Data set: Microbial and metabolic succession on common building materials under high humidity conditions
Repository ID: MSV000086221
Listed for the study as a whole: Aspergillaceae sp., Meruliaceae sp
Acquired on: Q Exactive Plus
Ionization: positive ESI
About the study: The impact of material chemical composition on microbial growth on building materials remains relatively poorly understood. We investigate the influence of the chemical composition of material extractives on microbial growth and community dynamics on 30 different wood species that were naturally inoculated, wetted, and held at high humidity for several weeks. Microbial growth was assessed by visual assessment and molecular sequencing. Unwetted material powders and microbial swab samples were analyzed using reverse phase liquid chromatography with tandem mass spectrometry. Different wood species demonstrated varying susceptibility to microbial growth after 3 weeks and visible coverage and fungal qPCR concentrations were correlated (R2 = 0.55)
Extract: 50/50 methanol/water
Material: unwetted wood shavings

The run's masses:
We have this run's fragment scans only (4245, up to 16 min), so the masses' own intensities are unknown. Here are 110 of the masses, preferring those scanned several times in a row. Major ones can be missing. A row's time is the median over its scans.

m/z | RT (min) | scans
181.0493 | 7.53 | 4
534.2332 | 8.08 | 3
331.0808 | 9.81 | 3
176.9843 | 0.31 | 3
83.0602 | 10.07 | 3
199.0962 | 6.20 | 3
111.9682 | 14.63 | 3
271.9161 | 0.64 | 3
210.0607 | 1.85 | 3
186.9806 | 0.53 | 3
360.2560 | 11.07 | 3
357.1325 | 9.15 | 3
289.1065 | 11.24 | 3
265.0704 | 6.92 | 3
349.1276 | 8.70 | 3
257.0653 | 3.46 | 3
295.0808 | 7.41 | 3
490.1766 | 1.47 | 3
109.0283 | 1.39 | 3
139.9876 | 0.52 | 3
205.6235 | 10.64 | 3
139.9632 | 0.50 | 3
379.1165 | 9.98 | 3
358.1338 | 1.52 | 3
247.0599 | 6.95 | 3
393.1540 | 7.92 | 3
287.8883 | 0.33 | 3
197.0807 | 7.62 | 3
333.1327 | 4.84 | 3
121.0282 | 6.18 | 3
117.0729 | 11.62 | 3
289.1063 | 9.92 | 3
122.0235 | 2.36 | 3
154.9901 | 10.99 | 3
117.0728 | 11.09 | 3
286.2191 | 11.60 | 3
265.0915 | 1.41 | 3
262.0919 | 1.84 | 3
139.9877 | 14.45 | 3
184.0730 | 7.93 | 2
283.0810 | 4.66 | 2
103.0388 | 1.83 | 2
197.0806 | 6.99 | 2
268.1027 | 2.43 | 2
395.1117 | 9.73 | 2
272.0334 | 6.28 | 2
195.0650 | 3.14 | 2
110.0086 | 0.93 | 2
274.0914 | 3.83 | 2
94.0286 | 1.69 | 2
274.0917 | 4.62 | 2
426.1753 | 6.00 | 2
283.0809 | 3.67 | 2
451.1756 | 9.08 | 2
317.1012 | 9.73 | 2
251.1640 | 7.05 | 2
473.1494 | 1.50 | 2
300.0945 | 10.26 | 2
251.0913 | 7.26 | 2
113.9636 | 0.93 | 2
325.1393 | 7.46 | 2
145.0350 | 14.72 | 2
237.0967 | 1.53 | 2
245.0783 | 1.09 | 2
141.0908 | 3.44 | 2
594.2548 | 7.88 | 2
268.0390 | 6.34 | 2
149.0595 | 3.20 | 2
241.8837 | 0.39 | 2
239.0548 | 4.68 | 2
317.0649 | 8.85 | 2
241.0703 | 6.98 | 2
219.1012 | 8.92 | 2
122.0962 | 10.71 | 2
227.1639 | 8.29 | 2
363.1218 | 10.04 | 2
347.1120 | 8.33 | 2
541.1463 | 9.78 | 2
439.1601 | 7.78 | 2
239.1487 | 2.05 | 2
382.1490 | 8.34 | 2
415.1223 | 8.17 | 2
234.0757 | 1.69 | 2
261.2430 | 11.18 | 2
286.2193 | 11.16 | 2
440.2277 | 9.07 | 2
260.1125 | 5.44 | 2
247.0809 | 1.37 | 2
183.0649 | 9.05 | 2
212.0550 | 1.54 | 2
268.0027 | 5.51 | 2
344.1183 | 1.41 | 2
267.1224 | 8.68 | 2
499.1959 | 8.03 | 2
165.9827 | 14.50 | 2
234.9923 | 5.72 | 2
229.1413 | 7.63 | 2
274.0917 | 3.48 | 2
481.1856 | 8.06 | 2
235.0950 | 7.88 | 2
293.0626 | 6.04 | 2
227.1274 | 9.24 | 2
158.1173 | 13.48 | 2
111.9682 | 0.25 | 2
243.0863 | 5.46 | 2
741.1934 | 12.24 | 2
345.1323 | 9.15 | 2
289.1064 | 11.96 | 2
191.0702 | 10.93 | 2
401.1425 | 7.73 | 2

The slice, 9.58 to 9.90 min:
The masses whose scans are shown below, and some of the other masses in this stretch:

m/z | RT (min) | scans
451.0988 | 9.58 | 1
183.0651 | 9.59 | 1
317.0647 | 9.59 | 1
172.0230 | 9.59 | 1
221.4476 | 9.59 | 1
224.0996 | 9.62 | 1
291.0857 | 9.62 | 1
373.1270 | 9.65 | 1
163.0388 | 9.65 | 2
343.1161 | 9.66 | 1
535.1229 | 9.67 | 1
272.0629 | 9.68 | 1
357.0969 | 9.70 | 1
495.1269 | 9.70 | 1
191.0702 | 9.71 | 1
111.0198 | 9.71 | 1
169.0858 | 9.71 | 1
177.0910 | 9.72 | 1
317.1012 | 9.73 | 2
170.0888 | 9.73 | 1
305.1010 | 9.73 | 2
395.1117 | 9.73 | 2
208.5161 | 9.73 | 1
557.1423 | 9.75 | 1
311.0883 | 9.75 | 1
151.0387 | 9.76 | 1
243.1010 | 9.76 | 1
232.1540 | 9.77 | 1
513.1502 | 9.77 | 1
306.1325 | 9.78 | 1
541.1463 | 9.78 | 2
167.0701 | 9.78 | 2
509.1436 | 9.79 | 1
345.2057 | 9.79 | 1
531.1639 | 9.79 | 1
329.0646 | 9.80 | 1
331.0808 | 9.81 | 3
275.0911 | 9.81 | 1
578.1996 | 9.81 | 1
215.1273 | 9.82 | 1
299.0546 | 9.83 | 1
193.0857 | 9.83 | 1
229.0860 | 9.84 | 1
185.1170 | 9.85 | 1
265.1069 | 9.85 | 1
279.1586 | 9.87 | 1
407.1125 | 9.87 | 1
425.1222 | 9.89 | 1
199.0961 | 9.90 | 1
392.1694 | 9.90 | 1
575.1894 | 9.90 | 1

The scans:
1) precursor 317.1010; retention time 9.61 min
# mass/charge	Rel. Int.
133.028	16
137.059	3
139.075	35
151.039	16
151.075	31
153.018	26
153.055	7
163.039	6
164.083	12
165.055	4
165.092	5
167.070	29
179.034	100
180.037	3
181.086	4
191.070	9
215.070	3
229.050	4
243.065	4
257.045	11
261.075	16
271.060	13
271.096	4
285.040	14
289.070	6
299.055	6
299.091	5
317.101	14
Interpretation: Ion C17H17O6+, likely [M+H]+ of C17H16O6; structure open. (p = 0.95). Likely class: Isoflavonoids.
Assigned peaks:
  317.101: C17H17O6+ (precursor)
  299.091: C17H15O5+ loss of H2O
  289.070: C15H13O6+ loss of C2H4
  271.060: C15H11O5+ loss of C2H6O
  261.075: C14H13O5+ loss of C3H4O
  257.045: C14H9O5+ loss of C3H8O
  229.050: C13H9O4+ loss of C4H8O2
  191.070: C11H11O3+ loss of C6H6O3
  181.086: C10H13O3+ loss of C7H4O3
  179.034: C9H7O4+ loss of C8H10O2
  167.070: C9H11O3+ loss of C8H6O3
  165.092: C10H13O2+ loss of C7H4O4
  164.083: C10H12O2+•
  163.039: C9H7O3+ loss of C8H10O3
  153.055: C8H9O3+ loss of C9H8O3
  153.018: C7H5O4+ loss of C10H12O2
  151.075: C9H11O2+ loss of C8H6O4
  151.039: C8H7O3+ loss of C9H10O3
  139.075: C8H11O2+ loss of C9H6O4
  133.028: C8H5O2+ loss of C9H12O4

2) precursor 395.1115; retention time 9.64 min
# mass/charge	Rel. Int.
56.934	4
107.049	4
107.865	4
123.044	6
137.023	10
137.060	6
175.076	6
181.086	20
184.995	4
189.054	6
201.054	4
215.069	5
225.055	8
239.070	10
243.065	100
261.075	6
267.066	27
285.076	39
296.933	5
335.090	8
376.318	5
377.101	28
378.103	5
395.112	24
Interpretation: Ion C22H19O7+, likely [M+H]+ of C22H18O7; structure open. (p = 0.85).
Assigned peaks:
  395.112: C22H19O7+ (precursor)
  377.101: C22H17O6+ loss of H2O
  335.090: C20H15O5+ loss of C2H4O2
  285.076: C16H13O5+ loss of C6H6O2
  267.066: C16H11O4+ loss of C6H8O3
  261.075: C14H13O5+ loss of C8H6O2
  243.065: C14H11O4+ loss of C8H8O3
  239.070: C15H11O3+ loss of C7H8O4
  225.055: C14H9O3+ loss of C8H10O4
  215.069: C13H11O3+ loss of C9H8O4
  201.054: C12H9O3+ loss of C10H10O4
  189.054: C11H9O3+
  181.086: C10H13O3+
  175.076: C11H11O2+
  137.060: C8H9O2+
  137.023: C7H5O3+
  123.044: C7H7O2+

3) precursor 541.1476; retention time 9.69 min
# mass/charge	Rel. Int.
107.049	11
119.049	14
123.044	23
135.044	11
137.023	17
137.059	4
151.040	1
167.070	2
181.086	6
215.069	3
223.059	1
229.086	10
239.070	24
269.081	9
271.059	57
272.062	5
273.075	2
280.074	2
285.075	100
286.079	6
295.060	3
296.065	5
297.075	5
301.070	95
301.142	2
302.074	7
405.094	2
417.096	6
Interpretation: Ranked ion formulas (unconfirmed): C31H25O9+, score 0.19. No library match.

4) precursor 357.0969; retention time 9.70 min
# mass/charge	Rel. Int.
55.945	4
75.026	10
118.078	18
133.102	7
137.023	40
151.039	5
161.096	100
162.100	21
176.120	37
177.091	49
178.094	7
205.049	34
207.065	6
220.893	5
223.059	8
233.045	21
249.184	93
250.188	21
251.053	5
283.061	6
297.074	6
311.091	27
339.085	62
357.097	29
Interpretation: Ion C19H17O7+, likely [M+H]+ of C19H16O7; structure open. (p = 0.87).
Assigned peaks:
  357.097: C19H17O7+ (precursor)
  339.085: C19H15O6+ loss of H2O
  311.091: C18H15O5+ loss of CH2O2
  297.074: C17H13O5+ loss of C2H4O2
  283.061: C16H11O5+ loss of C3H6O2
  233.045: C12H9O5+ loss of C7H8O2
  223.059: C11H11O5+ loss of C8H6O2
  207.065: C11H11O4+ loss of C8H6O3
  205.049: C11H9O4+ loss of C8H8O3
  177.091: C11H13O2+ loss of C8H4O5
  161.096: C11H13O+ loss of C8H4O6
  151.039: C8H7O3+
  137.023: C7H5O3+
  118.078: C9H10+•

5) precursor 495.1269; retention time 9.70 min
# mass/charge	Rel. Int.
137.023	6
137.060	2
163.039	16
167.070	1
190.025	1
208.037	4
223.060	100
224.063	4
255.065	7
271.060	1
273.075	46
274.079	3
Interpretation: Ranked ion formulas (unconfirmed): C21H23N2O12+, score 0.10. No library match.

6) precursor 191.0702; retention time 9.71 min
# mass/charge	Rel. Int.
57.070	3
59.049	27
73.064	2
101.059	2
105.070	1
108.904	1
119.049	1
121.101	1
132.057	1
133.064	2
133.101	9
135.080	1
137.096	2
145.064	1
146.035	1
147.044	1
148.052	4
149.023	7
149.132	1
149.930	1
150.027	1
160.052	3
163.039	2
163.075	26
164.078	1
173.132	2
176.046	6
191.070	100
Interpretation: Composition C11H11O3+; not identified further. (p = 0.97).
Assigned peaks:
  191.070: C11H11O3+ (precursor)
  176.046: C10H8O3+•
  163.075: C10H11O2+ loss of CO
  163.039: C9H7O3+ loss of C2H4
  149.023: C8H5O3+ loss of C3H6
  148.052: C9H8O2+•
  145.064: C10H9O+ loss of CH2O2
  135.080: C9H11O+ loss of C2O2
  133.064: C9H9O+ loss of C2H2O2
  119.049: C8H7O+ loss of C3H4O2
  105.070: C8H9+ loss of C3H2O3
  59.049: C3H7O+ loss of C8H4O2
Possible structures for C11H12O4 [M+H-H2O]+ (probability):
  Methyl ferulate, COC(=O)C=Cc1ccc(O)c(OC)c1 (0.10)
  something else (0.90)

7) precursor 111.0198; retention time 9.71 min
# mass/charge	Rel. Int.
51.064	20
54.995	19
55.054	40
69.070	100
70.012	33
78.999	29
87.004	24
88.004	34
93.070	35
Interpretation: No confident formula. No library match.

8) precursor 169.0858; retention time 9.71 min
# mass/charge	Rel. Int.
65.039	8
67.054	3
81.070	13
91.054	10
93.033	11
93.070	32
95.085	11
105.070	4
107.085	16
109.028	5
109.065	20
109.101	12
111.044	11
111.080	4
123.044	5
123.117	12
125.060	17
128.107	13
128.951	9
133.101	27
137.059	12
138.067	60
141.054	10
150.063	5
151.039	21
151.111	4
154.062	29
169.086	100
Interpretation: Ion C9H13O3+, likely [M+H]+ of C9H12O3; structure open. (p = 0.95).
Assigned peaks:
  169.086: C9H13O3+ (precursor)
  154.062: C8H10O3+•
  141.054: C7H9O3+ loss of C2H4
  138.067: C8H10O2+•
  137.059: C8H9O2+ loss of CH4O
  125.060: C7H9O2+ loss of C2H4O
  123.044: C7H7O2+ loss of C2H6O
  111.080: C7H11O+ loss of C2H2O2
  111.044: C6H7O2+ loss of C3H6O
  109.065: C7H9O+ loss of C2H4O2
  109.028: C6H5O2+ loss of C3H8O
  107.085: C8H11+ loss of CH2O3
  105.070: C8H9+ loss of CH2O2 + H2O
  95.085: C7H11+ loss of C2H2O3
  93.070: C7H9+ loss of C2H4O3
  93.033: C6H5O+ loss of C3H8O2
  91.054: C7H7+ loss of C2H6O3
  81.070: C6H9+ loss of C3H4O3
  67.054: C5H7+ loss of C4H6O3
  65.039: C5H5+ loss of C4H8O3

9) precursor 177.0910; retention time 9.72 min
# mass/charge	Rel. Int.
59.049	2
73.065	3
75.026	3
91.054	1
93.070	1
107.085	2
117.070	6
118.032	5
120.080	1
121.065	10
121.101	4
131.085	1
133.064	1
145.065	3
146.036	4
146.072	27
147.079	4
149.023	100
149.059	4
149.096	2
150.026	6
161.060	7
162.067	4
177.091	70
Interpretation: Ion formula probably C11H13O2+. This spectrum alone may not be enough to confirm it.

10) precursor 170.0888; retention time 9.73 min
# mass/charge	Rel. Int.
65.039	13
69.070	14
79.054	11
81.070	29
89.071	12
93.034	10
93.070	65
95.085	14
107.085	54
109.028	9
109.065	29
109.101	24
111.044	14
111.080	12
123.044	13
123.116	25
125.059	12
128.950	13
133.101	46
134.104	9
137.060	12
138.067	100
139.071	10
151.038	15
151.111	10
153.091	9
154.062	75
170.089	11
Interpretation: Ion C9H13O3+, likely [M+H]+ of C9H12O3; structure open. What was isolated is the M+1 isotope of that ion. (p = 0.91)

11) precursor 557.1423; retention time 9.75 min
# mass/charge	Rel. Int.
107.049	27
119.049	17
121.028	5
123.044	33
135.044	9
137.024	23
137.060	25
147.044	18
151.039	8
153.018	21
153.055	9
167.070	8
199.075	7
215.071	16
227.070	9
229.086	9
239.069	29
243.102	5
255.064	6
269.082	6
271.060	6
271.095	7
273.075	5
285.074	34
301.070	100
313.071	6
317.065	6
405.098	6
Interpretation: Ion formula probably C31H25O10+. (p = 0.61).
Assigned peaks:
  405.098: C23H17O7+ loss of C8H8O3
  317.065: C16H13O7+
  313.071: C17H13O6+
  301.070: C16H13O6+
  285.074: C16H13O5+
  273.075: C15H13O5+
  271.095: C16H15O4+
  271.060: C15H11O5+
  269.082: C16H13O4+
  255.064: C15H11O4+
  243.102: C15H15O3+
  239.069: C15H11O3+
  229.086: C14H13O3+
  227.070: C14H11O3+
  215.071: C13H11O3+
  199.075: C13H11O2+
  167.070: C9H11O3+
  153.055: C8H9O3+
  153.018: C7H5O4+
  151.039: C8H7O3+
  147.044: C9H7O2+
  137.060: C8H9O2+
  137.024: C7H5O3+
  135.044: C8H7O2+
  123.044: C7H7O2+
  121.028: C7H5O2+
  119.049: C8H7O+
  107.049: C7H7O+

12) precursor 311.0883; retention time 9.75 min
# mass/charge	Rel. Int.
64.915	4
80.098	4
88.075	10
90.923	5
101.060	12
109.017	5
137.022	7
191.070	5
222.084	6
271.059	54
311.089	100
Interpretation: Ion formula probably C16H16NaO5+.

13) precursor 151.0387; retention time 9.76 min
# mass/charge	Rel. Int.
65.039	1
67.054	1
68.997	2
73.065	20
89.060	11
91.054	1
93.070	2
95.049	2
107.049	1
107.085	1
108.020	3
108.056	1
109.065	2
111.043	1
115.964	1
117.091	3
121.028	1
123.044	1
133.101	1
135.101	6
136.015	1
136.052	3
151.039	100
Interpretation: By mass alone: 91.054 C7H7+, 89.060 C4H9O2+. Possible markers: 89.060 (polyethylene glycol unit). No confident formula. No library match.

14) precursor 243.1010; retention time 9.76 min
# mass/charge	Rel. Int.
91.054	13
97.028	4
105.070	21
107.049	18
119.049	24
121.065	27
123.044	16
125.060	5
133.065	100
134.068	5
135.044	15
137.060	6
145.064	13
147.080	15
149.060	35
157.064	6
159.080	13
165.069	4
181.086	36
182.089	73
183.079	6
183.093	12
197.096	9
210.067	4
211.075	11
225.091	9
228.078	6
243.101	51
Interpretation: Ion C15H15O3+, likely [M+H]+ of C15H14O3; structure open. (p = 0.80).
Assigned peaks:
  243.101: C15H15O3+ (precursor)
  225.091: C15H13O2+ loss of H2O
  211.075: C14H11O2+ loss of CH4O
  197.096: C14H13O+ loss of CH2O2
  183.079: C13H11O+ loss of C2H4O2
  159.080: C11H11O+ loss of C4H4O2
  157.064: C11H9O+ loss of C4H6O2
  149.060: C9H9O2+ loss of C6H6O
  147.080: C10H11O+ loss of C5H4O2
  145.064: C10H9O+ loss of C5H6O2
  137.060: C8H9O2+ loss of C7H6O
  135.044: C8H7O2+ loss of C7H8O
  133.065: C9H9O+ loss of C6H6O2
  125.060: C7H9O2+ loss of C8H6O
  123.044: C7H7O2+ loss of C8H8O
  121.065: C8H9O+ loss of C7H6O2
  119.049: C8H7O+ loss of C7H8O2
  107.049: C7H7O+ loss of C8H8O2
  105.070: C8H9+ loss of C7H6O3
  91.054: C7H7+ loss of C8H8O3

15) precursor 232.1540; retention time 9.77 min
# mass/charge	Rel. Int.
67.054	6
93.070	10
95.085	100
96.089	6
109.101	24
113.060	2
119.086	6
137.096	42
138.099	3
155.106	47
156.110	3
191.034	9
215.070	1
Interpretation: Ion C11H22NO4+, likely [M+NH4]+ of C11H18O4; structure open. (p = 0.99).
Assigned peaks:
  155.106: C9H15O2+ loss of C2H7NO2
  137.096: C9H13O+
  119.086: C9H11+
  109.101: C8H13+ loss of C3H9NO4
  95.085: C7H11+ loss of C4H11NO4
  93.070: C7H9+
  67.054: C5H7+ loss of C6H15NO4

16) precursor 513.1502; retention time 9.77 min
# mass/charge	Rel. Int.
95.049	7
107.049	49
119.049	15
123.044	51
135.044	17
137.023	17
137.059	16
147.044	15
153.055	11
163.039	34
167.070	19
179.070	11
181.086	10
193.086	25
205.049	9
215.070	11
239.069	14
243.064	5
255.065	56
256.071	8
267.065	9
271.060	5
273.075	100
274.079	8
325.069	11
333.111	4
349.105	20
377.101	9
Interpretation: Ion C30H25O8+, likely [M+H]+ of C30H24O8; structure open. This scan alone may not settle the call. (p = 0.79).
Assigned peaks:
  377.101: C22H17O6+ loss of C8H8O2
  349.105: C21H17O5+ loss of C9H8O3
  333.111: C21H17O4+ loss of C9H8O4
  325.069: C18H13O6+ loss of C12H12O2
  273.075: C15H13O5+
  271.060: C15H11O5+
  267.065: C16H11O4+
  255.065: C15H11O4+
  243.064: C14H11O4+
  239.069: C15H11O3+
  215.070: C13H11O3+
  205.049: C11H9O4+
  193.086: C11H13O3+
  181.086: C10H13O3+
  179.070: C10H11O3+
  167.070: C9H11O3+
  163.039: C9H7O3+
  153.055: C8H9O3+
  147.044: C9H7O2+
  137.059: C8H9O2+
  137.023: C7H5O3+
  135.044: C8H7O2+
  123.044: C7H7O2+
  119.049: C8H7O+
  107.049: C7H7O+
  95.049: C6H7O+

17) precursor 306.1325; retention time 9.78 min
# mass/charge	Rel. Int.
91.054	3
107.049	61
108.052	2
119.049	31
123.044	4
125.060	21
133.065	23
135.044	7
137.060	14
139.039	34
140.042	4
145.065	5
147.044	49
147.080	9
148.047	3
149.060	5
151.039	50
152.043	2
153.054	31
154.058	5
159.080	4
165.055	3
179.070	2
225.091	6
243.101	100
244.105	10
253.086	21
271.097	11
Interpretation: Ion formula probably C16H20NO5+. (p = 0.84).
Assigned peaks:
  271.097: C16H15O4+ loss of H2O + NH3
  253.086: C16H13O3+ loss of 2 H2O + NH3
  243.101: C15H15O3+ loss of CH5NO2
  225.091: C15H13O2+
  153.054: C8H9O3+ loss of C8H11NO2
  151.039: C8H7O3+ loss of C8H13NO2
  149.060: C9H9O2+ loss of C7H11NO3
  147.080: C10H11O+ loss of C6H9NO4
  147.044: C9H7O2+ loss of C7H13NO3
  145.065: C10H9O+ loss of C6H11NO4
  139.039: C7H7O3+ loss of C9H13NO2
  137.060: C8H9O2+ loss of C8H11NO3
  135.044: C8H7O2+ loss of C8H13NO3
  133.065: C9H9O+ loss of C7H11NO4
  125.060: C7H9O2+ loss of C9H11NO3
  119.049: C8H7O+ loss of C8H13NO4
  107.049: C7H7O+ loss of C9H13NO4

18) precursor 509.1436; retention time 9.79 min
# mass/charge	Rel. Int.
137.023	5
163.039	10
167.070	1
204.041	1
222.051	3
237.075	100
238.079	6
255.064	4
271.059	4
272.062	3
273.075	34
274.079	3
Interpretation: Ranked ion formulas (unconfirmed): C27H25O10+, score 0.43. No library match.

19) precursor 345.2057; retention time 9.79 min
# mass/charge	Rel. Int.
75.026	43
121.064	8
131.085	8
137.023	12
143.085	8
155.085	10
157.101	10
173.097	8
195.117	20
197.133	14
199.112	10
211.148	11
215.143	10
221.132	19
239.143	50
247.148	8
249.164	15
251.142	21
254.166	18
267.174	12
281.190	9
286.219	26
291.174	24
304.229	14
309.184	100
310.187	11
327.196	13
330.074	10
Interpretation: Composition C21H29O4+; not identified further. (p = 0.97). Likely class: Steroids and steroid derivatives.
Assigned peaks:
  327.196: C21H27O3+ loss of H2O
  309.184: C21H25O2+ loss of 2 H2O
  291.174: C21H23O+ loss of 3 H2O
  281.190: C20H25O+ loss of CH2O2 + H2O
  267.174: C19H23O+ loss of C2H6O3
  254.166: C18H22O+•
  251.142: C18H19O+
  249.164: C19H21+
  247.148: C19H19+
  239.143: C17H19O+ loss of C4H10O3
  215.143: C15H19O+ loss of C6H10O3
  211.148: C16H19+ loss of C5H10O4
  199.112: C14H15O+ loss of C7H14O3
  197.133: C15H17+ loss of C6H12O4
  195.117: C15H15+ loss of C6H14O4
  173.097: C12H13O+ loss of C9H16O3
  157.101: C12H13+ loss of C9H16O4
  155.085: C12H11+ loss of C9H18O4
  143.085: C11H11+
  137.023: C7H5O3+
  131.085: C10H11+
  121.064: C8H9O+
Possible structures (probability):
  CC(=O)C1(O)CCC2C3=CC=C4CC(=O)CCC4(C)C3C(O)CC21C as [M+H]+ (0.18)
  Hydrocortisone, CC12CCC(=O)C=C1CCC1C2C(O)CC2(C)C1CCC2(O)C(=O)CO as [M+H-H2O]+ (0.07)
  Stizophyllin, CC(=O)C1=CCC2C3=CCC4=CC(O)C(O)CC4(C)C3CC(O)C12C as [M+H]+ (0.05)
  something else (0.70)

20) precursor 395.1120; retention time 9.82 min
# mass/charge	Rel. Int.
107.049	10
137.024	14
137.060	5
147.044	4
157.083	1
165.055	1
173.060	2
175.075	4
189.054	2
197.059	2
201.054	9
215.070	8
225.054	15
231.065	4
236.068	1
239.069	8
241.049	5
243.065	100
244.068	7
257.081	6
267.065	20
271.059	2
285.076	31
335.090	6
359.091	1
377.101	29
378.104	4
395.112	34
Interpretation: Ion C22H19O7+, likely [M+H]+ of C22H18O7; structure open. (p = 0.85).
Assigned peaks:
  395.112: C22H19O7+ (precursor)
  377.101: C22H17O6+ loss of H2O
  335.090: C20H15O5+ loss of C2H4O2
  285.076: C16H13O5+ loss of C6H6O2
  267.065: C16H11O4+ loss of C6H8O3
  257.081: C15H13O4+ loss of C7H6O3
  243.065: C14H11O4+ loss of C8H8O3
  241.049: C14H9O4+ loss of C8H10O3
  239.069: C15H11O3+ loss of C7H8O4
  231.065: C13H11O4+ loss of C9H8O3
  225.054: C14H9O3+ loss of C8H10O4
  215.070: C13H11O3+ loss of C9H8O4
  201.054: C12H9O3+ loss of C10H10O4
  137.060: C8H9O2+
  137.024: C7H5O3+
  107.049: C7H7O+

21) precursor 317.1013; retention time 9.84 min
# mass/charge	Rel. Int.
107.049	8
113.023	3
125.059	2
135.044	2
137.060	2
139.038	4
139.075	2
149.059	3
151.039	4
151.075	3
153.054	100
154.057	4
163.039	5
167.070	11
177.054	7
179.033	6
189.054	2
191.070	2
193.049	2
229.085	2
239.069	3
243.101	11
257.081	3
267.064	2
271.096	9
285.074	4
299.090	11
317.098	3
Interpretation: Composition C17H17O6+; not identified further. (p = 1.00). Likely class: Isoflavonoids.
Assigned peaks:
  317.098: C17H17O6+ (precursor)
  299.090: C17H15O5+ loss of H2O
  271.096: C16H15O4+ loss of CH2O2
  243.101: C15H15O3+ loss of C2H2O3
  179.033: C9H7O4+ loss of C8H10O2
  177.054: C10H9O3+ loss of C7H8O3
  167.070: C9H11O3+ loss of C8H6O3
  163.039: C9H7O3+ loss of C8H10O3
  153.054: C8H9O3+ loss of C9H8O3
  151.039: C8H7O3+ loss of C9H10O3
  107.049: C7H7O+

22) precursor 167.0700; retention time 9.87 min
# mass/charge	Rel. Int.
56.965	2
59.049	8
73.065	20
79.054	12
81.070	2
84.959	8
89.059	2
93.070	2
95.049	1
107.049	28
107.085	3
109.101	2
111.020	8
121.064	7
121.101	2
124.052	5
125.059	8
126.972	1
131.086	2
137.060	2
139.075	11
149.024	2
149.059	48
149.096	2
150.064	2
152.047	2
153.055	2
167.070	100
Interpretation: Composition C9H11O3+; not identified further. (p = 1.00).
Assigned peaks:
  167.070: C9H11O3+ (precursor)
  149.059: C9H9O2+ loss of H2O
  139.075: C8H11O2+ loss of CO
  125.059: C7H9O2+ loss of C2H2O
  124.052: C7H8O2+•
  121.064: C8H9O+ loss of CH2O2
  107.049: C7H7O+ loss of C2H4O2
  93.070: C7H9+ loss of C2H2O3
  81.070: C6H9+ loss of C3H2O3
  79.054: C6H7+ loss of C3H4O3
  59.049: C3H7O+ loss of C6H4O2

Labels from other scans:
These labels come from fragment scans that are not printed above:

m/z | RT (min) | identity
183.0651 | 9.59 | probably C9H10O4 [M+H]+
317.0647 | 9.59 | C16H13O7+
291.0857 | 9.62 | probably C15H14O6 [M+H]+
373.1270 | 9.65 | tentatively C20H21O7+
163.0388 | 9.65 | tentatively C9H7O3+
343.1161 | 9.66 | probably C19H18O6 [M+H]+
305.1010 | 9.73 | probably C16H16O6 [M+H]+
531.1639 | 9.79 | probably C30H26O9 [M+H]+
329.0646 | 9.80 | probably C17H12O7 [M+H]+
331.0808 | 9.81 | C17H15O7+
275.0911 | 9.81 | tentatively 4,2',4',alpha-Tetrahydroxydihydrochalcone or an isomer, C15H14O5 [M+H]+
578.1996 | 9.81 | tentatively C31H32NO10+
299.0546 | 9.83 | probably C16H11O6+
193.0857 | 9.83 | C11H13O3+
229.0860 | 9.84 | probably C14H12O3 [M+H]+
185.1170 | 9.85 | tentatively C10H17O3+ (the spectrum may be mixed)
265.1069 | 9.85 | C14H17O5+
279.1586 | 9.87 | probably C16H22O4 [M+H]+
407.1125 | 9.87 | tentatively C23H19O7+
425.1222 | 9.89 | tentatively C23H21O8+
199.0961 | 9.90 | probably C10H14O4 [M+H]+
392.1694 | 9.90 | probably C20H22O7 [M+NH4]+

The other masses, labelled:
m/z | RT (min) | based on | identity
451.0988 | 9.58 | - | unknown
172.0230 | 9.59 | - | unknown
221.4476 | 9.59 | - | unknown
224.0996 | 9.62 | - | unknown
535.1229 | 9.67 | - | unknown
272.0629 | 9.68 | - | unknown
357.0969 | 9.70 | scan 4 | probably C19H16O7 [M+H]+
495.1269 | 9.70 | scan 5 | unknown
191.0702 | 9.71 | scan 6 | C11H11O3+
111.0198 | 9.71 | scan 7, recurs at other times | unknown (perhaps background, or a peak's tail)
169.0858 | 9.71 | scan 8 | probably C9H12O3 [M+H]+
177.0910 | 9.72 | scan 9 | tentatively C11H13O2+
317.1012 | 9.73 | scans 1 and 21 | probably C17H16O6 [M+H]+
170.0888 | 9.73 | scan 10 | perhaps an isotope peak of C9H13O3+
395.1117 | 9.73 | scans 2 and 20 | probably C22H18O7 [M+H]+
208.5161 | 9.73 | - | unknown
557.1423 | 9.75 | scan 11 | tentatively C31H25O10+
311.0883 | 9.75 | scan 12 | tentatively C16H16NaO5+
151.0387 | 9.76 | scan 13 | unknown
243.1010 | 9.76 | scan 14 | probably C15H14O3 [M+H]+
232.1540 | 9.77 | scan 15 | probably C11H18O4 [M+NH4]+
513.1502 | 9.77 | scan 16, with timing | probably [M+H-H2O]+ of the molecule that gives 531.1639 (C30H26O9)
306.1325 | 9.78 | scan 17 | tentatively C16H20NO5+
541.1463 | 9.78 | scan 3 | unknown
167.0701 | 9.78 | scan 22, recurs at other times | C9H11O3+ (perhaps background, or a peak's tail)
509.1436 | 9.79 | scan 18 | unknown
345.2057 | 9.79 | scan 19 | C21H29O4+
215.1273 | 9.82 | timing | probably [M+H]+ of the molecule that gives 232.1540 (C11H18O4)
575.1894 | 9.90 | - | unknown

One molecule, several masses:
- At 9.77 min, 2 masses probably come from one molecule, C11H18O4: 232.1540 [M+NH4]+ and 215.1273 [M+H]+.
- At 9.79 min, 2 masses probably come from one molecule, C30H26O9: 531.1639 [M+H]+ and 513.1502 [M+H-H2O]+.